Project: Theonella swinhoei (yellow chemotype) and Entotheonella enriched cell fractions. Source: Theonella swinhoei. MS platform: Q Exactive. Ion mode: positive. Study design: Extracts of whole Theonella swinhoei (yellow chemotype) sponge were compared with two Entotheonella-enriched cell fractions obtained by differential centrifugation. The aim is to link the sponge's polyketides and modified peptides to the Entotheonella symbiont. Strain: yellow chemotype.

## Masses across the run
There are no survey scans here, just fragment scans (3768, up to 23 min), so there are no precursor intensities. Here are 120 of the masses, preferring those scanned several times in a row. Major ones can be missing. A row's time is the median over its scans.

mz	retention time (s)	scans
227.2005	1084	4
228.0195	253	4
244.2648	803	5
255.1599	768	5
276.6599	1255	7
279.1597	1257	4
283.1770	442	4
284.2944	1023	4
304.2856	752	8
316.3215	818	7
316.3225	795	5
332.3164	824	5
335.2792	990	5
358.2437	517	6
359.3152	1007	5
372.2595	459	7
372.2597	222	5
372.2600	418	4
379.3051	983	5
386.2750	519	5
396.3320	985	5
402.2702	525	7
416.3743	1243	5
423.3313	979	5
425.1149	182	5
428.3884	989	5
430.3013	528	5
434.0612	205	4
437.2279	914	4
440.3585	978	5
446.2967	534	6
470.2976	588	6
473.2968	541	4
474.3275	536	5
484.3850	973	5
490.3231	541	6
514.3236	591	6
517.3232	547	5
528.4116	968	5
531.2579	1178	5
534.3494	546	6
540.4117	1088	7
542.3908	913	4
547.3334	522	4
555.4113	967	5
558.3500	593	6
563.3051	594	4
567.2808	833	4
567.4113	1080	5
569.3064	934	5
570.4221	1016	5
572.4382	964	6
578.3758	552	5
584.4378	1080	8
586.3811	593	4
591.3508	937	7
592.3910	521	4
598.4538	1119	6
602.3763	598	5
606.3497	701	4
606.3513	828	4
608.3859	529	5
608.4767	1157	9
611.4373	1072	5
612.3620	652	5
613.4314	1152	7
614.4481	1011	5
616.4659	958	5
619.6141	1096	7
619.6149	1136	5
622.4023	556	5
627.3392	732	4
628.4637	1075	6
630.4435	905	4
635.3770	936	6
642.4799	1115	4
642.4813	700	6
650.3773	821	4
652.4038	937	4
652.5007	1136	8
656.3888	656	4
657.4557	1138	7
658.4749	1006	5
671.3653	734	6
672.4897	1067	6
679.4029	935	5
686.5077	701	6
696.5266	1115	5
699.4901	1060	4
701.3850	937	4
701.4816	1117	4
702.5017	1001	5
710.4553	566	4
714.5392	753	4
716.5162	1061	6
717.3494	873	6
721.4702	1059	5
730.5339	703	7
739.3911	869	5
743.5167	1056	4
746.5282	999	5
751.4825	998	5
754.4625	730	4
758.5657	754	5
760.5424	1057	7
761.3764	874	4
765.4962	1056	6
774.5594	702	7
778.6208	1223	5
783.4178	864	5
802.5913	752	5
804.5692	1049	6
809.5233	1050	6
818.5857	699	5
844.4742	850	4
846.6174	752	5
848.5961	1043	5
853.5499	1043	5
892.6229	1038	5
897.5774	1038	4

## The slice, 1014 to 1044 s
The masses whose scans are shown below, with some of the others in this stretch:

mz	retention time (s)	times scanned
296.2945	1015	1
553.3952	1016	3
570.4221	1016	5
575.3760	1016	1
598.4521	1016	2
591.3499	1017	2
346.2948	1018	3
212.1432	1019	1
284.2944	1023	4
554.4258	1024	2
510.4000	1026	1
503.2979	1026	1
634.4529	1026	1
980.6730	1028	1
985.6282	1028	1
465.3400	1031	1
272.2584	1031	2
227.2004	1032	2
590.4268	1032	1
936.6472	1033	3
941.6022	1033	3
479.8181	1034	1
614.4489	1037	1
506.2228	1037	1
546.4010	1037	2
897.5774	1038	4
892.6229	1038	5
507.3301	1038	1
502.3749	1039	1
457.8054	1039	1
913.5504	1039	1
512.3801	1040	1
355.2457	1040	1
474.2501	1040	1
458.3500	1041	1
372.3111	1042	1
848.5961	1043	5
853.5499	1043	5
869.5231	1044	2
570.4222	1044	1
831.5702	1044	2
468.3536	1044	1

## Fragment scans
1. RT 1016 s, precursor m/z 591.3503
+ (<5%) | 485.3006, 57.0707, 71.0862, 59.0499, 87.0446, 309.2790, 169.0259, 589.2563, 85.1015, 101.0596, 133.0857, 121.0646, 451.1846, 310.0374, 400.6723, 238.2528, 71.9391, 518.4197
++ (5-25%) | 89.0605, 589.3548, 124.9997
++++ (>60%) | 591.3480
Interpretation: Low-mass fragments fit 89.0605 C4H9O2+, 87.0446 C4H7O2+, 85.1015 C6H13+, 71.0862 C5H11+, 59.0499 C3H7O+, 57.0707 C4H9+. Often a marker: 89.0605 (polyethylene glycol unit); isomers are possible. Formula: undetermined. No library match.

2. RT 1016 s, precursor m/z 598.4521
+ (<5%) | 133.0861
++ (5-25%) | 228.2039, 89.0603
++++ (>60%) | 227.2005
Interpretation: Low-mass fragments fit 89.0603 C4H9O2+. Candidate ion formulas, none certain: C30H64NO10+ 0.28. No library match.

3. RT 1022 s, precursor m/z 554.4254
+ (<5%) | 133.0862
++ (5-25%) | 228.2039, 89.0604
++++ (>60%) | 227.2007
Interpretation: Low-mass fragments fit 89.0604 C4H9O2+. Candidate ion formulas, none certain: C28H60NO9+ 0.18. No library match.

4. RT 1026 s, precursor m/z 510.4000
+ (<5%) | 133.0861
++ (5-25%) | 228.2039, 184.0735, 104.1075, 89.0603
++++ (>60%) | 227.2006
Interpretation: Ion formula probably C26H56NO8+. This spectrum alone may not be enough to confirm it.
Peaks:
227.2006 C14H27O2+
89.0603 C4H9O2+

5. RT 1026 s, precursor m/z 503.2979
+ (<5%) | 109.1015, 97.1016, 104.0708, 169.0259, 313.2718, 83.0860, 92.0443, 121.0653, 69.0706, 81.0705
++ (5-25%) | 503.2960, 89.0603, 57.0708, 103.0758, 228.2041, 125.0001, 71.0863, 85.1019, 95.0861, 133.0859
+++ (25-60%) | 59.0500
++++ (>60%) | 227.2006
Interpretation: Low-mass fragments fit 103.0758 C5H11O2+, 95.0861 C7H11+, 89.0603 C4H9O2+, 85.1019 C6H13+, 71.0863 C5H11+, 59.0500 C3H7O+, 57.0708 C4H9+. Often a marker: 89.0603 (polyethylene glycol unit); isomers are possible. Candidate ion formulas, none certain: C27H44NaO7+ 0.11. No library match.

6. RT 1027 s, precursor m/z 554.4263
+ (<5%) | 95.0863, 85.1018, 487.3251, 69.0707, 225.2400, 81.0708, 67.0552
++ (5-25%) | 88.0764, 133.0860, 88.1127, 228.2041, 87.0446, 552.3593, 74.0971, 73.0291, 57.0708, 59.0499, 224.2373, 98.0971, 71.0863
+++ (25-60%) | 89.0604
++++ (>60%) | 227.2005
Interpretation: Ion formula probably C28H60NO9+. This spectrum alone may not be enough to confirm it.
Structure candidates for C28H56O9 [M+NH4]+, most likely first:
CCCCCCCCCCCCOCCOCCOCCOCCOCCOCCOCCOC(C)=O: 17%
something else: 83%
Peaks:
227.2005 C14H27O2+
224.2373 C15H30N+
95.0863 C7H11+
89.0604 C4H9O2+
87.0446 C4H7O2+
73.0291 C3H5O2+
71.0863 C5H11+
59.0499 C3H7O+
57.0708 C4H9+

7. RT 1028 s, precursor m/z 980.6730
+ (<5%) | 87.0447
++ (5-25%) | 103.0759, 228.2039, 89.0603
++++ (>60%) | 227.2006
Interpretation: Low-mass fragments fit 103.0759 C5H11O2+, 89.0603 C4H9O2+. Formula: undetermined. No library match.

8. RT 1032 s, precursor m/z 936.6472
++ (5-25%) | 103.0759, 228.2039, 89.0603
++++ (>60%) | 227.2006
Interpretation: Ion formula probably C56H88NO10+. What was isolated is the M+2 isotope of that ion.

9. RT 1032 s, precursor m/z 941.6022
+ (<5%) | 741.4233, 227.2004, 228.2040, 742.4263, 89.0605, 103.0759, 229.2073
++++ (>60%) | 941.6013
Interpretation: Low-mass fragments fit 103.0759 C5H11O2+, 89.0605 C4H9O2+. Often a marker: 89.0605 (polyethylene glycol unit); isomers are possible. Formula: undetermined. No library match.

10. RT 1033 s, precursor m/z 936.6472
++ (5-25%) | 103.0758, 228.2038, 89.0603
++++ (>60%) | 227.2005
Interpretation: Ion formula probably C56H88NO10+. What was isolated is the M+2 isotope of that ion.

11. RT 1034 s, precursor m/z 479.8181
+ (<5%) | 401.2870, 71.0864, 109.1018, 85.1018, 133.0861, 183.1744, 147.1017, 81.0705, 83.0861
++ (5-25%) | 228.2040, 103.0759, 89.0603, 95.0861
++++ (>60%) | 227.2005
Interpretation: Low-mass fragments fit 103.0759 C5H11O2+, 95.0861 C7H11+, 89.0603 C4H9O2+. Formula: undetermined. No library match.

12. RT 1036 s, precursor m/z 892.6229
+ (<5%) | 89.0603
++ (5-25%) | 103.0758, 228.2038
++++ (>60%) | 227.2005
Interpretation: Tentatively CCCCCCCCCCCC(=O)OCCOCCOCCOCCOCCOCCOCCOCCOCCOCCOCCOCCOCCOCCOCCOC or a related isomer (C43H86O17, [M+NH4]+).
Peaks:
227.2005 C14H27O2+
103.0758 C5H11O2+
89.0603 C4H9O2+

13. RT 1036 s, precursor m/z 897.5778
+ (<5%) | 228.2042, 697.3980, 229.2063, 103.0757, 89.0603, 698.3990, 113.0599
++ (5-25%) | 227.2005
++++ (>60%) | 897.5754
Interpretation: Appears at about the same time as scan 12, and the two masses fit one molecule, C43H86O17, as [M+NH4]+ there and [M+Na]+ here. Tentatively CCCCCCCCCCCC(=O)OCCOCCOCCOCCOCCOCCOCCOCCOCCOCCOCCOCCOCCOCCOCCOC or a related isomer (C43H86O17, [M+Na]+). This ion alone may not settle the call.
Peaks:
897.5754 precursor
697.3980 C31H62NaO15+
227.2005 C14H27O2+
113.0599 C6H9O2+
103.0757 C5H11O2+
89.0603 C4H9O2+

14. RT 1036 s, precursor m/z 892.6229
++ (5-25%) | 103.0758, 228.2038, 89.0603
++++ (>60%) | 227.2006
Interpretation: Tentatively CCCCCCCCCCCC(=O)OCCOCCOCCOCCOCCOCCOCCOCCOCCOCCOCCOCCOCCOCCOCCOC or a related isomer (C43H86O17, [M+NH4]+).
Peaks:
227.2006 C14H27O2+
103.0758 C5H11O2+
89.0603 C4H9O2+

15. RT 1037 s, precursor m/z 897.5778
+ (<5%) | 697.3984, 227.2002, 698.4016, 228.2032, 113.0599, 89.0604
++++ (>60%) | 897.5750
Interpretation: Appears at about the same time as scan 12, and the two masses fit one molecule, C43H86O17, as [M+NH4]+ there and [M+Na]+ here. Tentatively CCCCCCCCCCCC(=O)OCCOCCOCCOCCOCCOCCOCCOCCOCCOCCOCCOCCOCCOCCOCCOC or a related isomer (C43H86O17, [M+Na]+). This ion alone may not settle the call.
Peaks:
897.5750 precursor
697.3984 C31H62NaO15+
227.2002 C14H27O2+
113.0599 C6H9O2+
89.0604 C4H9O2+

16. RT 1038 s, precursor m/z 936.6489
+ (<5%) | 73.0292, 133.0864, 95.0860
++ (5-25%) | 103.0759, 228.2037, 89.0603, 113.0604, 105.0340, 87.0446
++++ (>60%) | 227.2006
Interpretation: Ion formula probably C56H88NO10+. What was isolated is the M+2 isotope of that ion.

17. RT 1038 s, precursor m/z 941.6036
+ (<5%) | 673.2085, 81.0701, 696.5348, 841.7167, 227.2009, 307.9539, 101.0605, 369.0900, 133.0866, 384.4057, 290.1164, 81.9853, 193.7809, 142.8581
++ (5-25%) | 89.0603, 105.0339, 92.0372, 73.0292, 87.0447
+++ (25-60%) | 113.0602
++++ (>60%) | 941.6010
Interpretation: Low-mass fragments fit 113.0602 C6H9O2+, 101.0605 C5H9O2+, 89.0603 C4H9O2+, 87.0447 C4H7O2+, 81.0701 C6H9+, 73.0292 C3H5O2+. Often a marker: 89.0603 (polyethylene glycol unit); isomers are possible. Formula: undetermined. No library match.

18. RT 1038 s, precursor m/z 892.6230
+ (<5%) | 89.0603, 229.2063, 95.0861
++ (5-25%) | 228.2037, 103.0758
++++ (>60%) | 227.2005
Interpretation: Tentatively CCCCCCCCCCCC(=O)OCCOCCOCCOCCOCCOCCOCCOCCOCCOCCOCCOCCOCCOCCOCCOC or a related isomer (C43H86O17, [M+NH4]+).
Peaks:
227.2005 C14H27O2+
103.0758 C5H11O2+
89.0603 C4H9O2+

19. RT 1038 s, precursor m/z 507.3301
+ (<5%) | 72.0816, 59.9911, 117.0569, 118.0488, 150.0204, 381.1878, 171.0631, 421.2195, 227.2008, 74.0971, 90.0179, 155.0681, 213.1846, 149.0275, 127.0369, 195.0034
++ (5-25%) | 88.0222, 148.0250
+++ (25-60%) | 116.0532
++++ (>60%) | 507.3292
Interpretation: Composition C27H48NaO7+; not identified further. This ion alone may not settle the call.

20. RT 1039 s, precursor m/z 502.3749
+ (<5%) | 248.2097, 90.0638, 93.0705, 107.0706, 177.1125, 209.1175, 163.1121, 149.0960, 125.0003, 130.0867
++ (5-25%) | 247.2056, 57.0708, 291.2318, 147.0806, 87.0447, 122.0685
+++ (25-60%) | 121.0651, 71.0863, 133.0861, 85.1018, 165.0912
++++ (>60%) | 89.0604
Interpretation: C27H52NO7+; most likely C27H48O7 as [M+NH4]+. No structure assigned.
Structure candidates for C27H48O7 [M+NH4]+, most likely first:
CCCCCCC(C)(C)c1ccc(OCCOCCOCCOCCOCCOCCO)cc1: 21%
CCCCCCCCCc1ccc(OCCOCCOCCOCCOCCOCCO)cc1: 14%
something else: 65%
Peaks:
247.2056 C17H27O+
165.0912 C10H13O2+
147.0806 C10H11O+
121.0651 C8H9O+
107.0706 C4H11O3+
93.0705 C7H9+
87.0447 C4H7O2+
85.1018 C6H13+
71.0863 C5H11+
57.0708 C4H9+

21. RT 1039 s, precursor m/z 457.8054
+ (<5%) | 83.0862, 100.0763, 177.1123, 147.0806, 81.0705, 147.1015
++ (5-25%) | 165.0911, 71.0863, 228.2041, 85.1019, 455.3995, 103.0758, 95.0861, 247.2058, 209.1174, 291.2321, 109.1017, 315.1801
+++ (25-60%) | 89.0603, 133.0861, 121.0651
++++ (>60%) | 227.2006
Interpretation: Low-mass fragments fit 109.1017 C8H13+, 103.0758 C5H11O2+, 95.0861 C7H11+, 89.0603 C4H9O2+, 85.1019 C6H13+, 71.0863 C5H11+. Often a marker: 89.0603 (polyethylene glycol unit); isomers are possible. Formula: undetermined. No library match.

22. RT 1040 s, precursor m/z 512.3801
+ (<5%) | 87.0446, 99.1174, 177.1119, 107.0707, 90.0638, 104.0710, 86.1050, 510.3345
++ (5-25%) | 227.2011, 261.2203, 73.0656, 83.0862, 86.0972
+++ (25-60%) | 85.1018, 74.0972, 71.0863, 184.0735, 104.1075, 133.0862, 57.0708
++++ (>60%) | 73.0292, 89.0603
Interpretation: Candidate ion formulas, none certain: C25H54NO9+ 0.52. If C25H54NO9+: fragment formulas: 227.2011 C14H27O2+, 177.1119 C8H17O4+, 107.0707 C4H11O3+, 99.1174 C7H15+, 89.0603 C4H9O2+, 87.0446 C4H7O2+, 85.1018 C6H13+, 83.0862 C6H11+, 73.0656 C4H9O+, 73.0292 C3H5O2+, 71.0863 C5H11+, 57.0708 C4H9+. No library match.

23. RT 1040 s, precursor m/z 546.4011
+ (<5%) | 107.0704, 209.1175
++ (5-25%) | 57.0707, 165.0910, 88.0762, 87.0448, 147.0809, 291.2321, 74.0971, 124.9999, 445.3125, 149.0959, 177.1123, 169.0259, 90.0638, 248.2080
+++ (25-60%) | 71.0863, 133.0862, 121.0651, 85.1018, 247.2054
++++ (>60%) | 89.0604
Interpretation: Tentatively CCCCCCCCCc1ccc(OCCOCCOCCOCCOCCOCCOCCO)cc1 or a related isomer (C29H52O8, [M+NH4]+). Likely class: Phenol ethers.
Structure candidates for C29H52O8 [M+NH4]+, most likely first:
CCCCCCCCCc1ccc(OCCOCCOCCOCCOCCOCCOCCO)cc1: 33%
CCCCCCC(C)(C)c1ccc(OCCOCCOCCOCCOCCOCCOCCO)cc1: 9%
CCC(C)CCC(CC)c1ccc(OCCOCCOCCOCCOCCOCCOCCO)cc1: 4%
something else: 54%
Peaks:
291.2321 C19H31O2+
247.2054 C17H27O+
165.0910 C10H13O2+
149.0959 C10H13O+
147.0809 C10H11O+
121.0651 C8H9O+
87.0448 C4H7O2+
85.1018 C6H13+
71.0863 C5H11+
57.0707 C4H9+

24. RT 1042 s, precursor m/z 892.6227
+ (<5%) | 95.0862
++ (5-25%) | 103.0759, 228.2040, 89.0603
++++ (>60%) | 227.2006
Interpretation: Tentatively CCCCCCCCCCCC(=O)OCCOCCOCCOCCOCCOCCOCCOCCOCCOCCOCCOCCOCCOCCOCCOC or a related isomer (C43H86O17, [M+NH4]+).
Peaks:
227.2006 C14H27O2+
103.0759 C5H11O2+
89.0603 C4H9O2+

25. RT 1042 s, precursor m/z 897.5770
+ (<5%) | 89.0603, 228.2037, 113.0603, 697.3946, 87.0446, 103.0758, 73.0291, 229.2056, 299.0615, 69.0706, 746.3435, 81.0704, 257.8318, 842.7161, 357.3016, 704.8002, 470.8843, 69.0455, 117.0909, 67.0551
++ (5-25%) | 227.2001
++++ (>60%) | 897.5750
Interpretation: Appears at about the same time as scan 12, and together they fit one molecule, C43H86O17, as [M+NH4]+ there and [M+Na]+ here. The ion is then C43H86NaO17+.

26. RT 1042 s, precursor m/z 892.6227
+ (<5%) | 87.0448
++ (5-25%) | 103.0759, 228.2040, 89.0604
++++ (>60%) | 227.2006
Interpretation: Tentatively CCCCCCCCCCCC(=O)OCCOCCOCCOCCOCCOCCOCCOCCOCCOCCOCCOCCOCCOCCOCCOC or a related isomer (C43H86O17, [M+NH4]+).
Peaks:
227.2006 C14H27O2+
103.0759 C5H11O2+
89.0604 C4H9O2+

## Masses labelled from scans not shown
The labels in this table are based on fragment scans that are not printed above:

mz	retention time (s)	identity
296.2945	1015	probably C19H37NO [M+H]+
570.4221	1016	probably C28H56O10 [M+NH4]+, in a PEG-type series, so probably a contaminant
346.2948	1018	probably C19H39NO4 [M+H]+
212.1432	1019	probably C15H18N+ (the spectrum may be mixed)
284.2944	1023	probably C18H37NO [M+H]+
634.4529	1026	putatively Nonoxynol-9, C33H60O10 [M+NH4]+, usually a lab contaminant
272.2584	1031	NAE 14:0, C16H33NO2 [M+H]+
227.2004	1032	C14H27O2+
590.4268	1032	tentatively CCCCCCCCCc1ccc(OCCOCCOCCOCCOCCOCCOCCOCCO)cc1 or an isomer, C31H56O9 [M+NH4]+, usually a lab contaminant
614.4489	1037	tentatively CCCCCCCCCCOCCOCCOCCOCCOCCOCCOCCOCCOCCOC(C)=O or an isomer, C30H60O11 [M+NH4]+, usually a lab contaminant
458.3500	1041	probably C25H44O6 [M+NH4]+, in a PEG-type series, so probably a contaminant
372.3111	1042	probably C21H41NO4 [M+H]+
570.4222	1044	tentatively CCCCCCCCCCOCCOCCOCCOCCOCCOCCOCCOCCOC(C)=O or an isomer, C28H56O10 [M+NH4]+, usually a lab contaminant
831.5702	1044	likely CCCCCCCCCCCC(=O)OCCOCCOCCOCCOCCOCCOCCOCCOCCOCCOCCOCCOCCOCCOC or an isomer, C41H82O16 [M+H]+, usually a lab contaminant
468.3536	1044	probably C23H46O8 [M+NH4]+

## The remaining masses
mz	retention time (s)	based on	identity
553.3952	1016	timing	probably [M+H]+ of the molecule that gives 570.4221 (C28H56O10), in a PEG-type series, so probably a contaminant
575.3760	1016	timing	probably [M+Na]+ of the molecule that gives 570.4221 (C28H56O10), in a PEG-type series, so probably a contaminant
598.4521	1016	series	likely a PEG-type polymer or detergent, one of a series with steps of C2H4O
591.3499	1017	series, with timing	probably [M+K]+ of the molecule that gives 570.4221 (C28H56O10), in a PEG-type series, so probably a contaminant
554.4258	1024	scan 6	tentatively C28H60NO9+, in a PEG-type series, so probably a contaminant
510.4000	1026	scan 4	tentatively C26H56NO8+, in a PEG-type series, so probably a contaminant
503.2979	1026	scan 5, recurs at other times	not assigned (perhaps background, or a peak's tail)
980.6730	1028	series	likely a PEG-type polymer or detergent, one of a series with steps of C2H4O
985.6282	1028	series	likely a PEG-type polymer or detergent, one of a series with steps of C2H4O
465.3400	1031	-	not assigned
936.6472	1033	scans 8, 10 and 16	perhaps an isotope peak of C56H88NO10+, in a PEG-type series, so probably a contaminant
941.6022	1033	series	likely a PEG-type polymer or detergent, one of a series with steps of C2H4O
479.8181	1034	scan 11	not assigned
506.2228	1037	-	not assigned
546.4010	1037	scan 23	tentatively CCCCCCCCCc1ccc(OCCOCCOCCOCCOCCOCCOCCO)cc1 or an isomer, C29H52O8 [M+NH4]+, usually a lab contaminant
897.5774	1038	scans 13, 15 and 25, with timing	probably [M+Na]+ of the molecule that gives 892.6229 (C43H86O17), usually a lab contaminant
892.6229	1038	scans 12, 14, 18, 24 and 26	tentatively CCCCCCCCCCCC(=O)OCCOCCOCCOCCOCCOCCOCCOCCOCCOCCOCCOCCOCCOCCOCCOC or an isomer, C43H86O17 [M+NH4]+, usually a lab contaminant
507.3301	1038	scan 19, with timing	probably [M+Na]+ of the molecule that gives 502.3749 (C27H48O7), in a PEG-type series, so probably a contaminant
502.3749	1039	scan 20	probably C27H48O7 [M+NH4]+, in a PEG-type series, so probably a contaminant
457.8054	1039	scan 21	not assigned
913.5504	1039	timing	probably [M+K]+ of the molecule that gives 892.6229 (C43H86O17), usually a lab contaminant
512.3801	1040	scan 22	not assigned
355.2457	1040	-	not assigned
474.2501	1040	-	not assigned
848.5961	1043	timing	probably [M+NH4]+ of the molecule that gives 831.5702 (C41H82O16), usually a lab contaminant
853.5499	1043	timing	probably [M+Na]+ of the molecule that gives 831.5702 (C41H82O16), usually a lab contaminant
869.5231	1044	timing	probably [M+K]+ of the molecule that gives 831.5702 (C41H82O16), usually a lab contaminant

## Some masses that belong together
- At 1016 s, 4 masses probably come from one molecule, C28H56O10, in a PEG-type series, so probably a contaminant: 570.4221 [M+NH4]+, 553.3952 [M+H]+, 575.3760 [M+Na]+ and 591.3499 [M+K]+.
- At 1038 s, 3 masses probably come from one molecule, tentatively CCCCCCCCCCCC(=O)OCCOCCOCCOCCOCCOCCOCCOCCOCCOCCOCCOCCOCCOCCOCCOC or an isomer (C43H86O17), usually a lab contaminant: 892.6229 [M+NH4]+, 897.5774 [M+Na]+ and 913.5504 [M+K]+.
- At 1039 s, 2 masses probably come from one molecule, C27H48O7, in a PEG-type series, so probably a contaminant: 502.3749 [M+NH4]+ and 507.3301 [M+Na]+.
- At 1044 s, 4 masses probably come from one molecule, likely CCCCCCCCCCCC(=O)OCCOCCOCCOCCOCCOCCOCCOCCOCCOCCOCCOCCOCCOCCOC or an isomer (C41H82O16), usually a lab contaminant: 831.5702 [M+H]+, 853.5499 [M+Na]+, 848.5961 [M+NH4]+ and 869.5231 [M+K]+.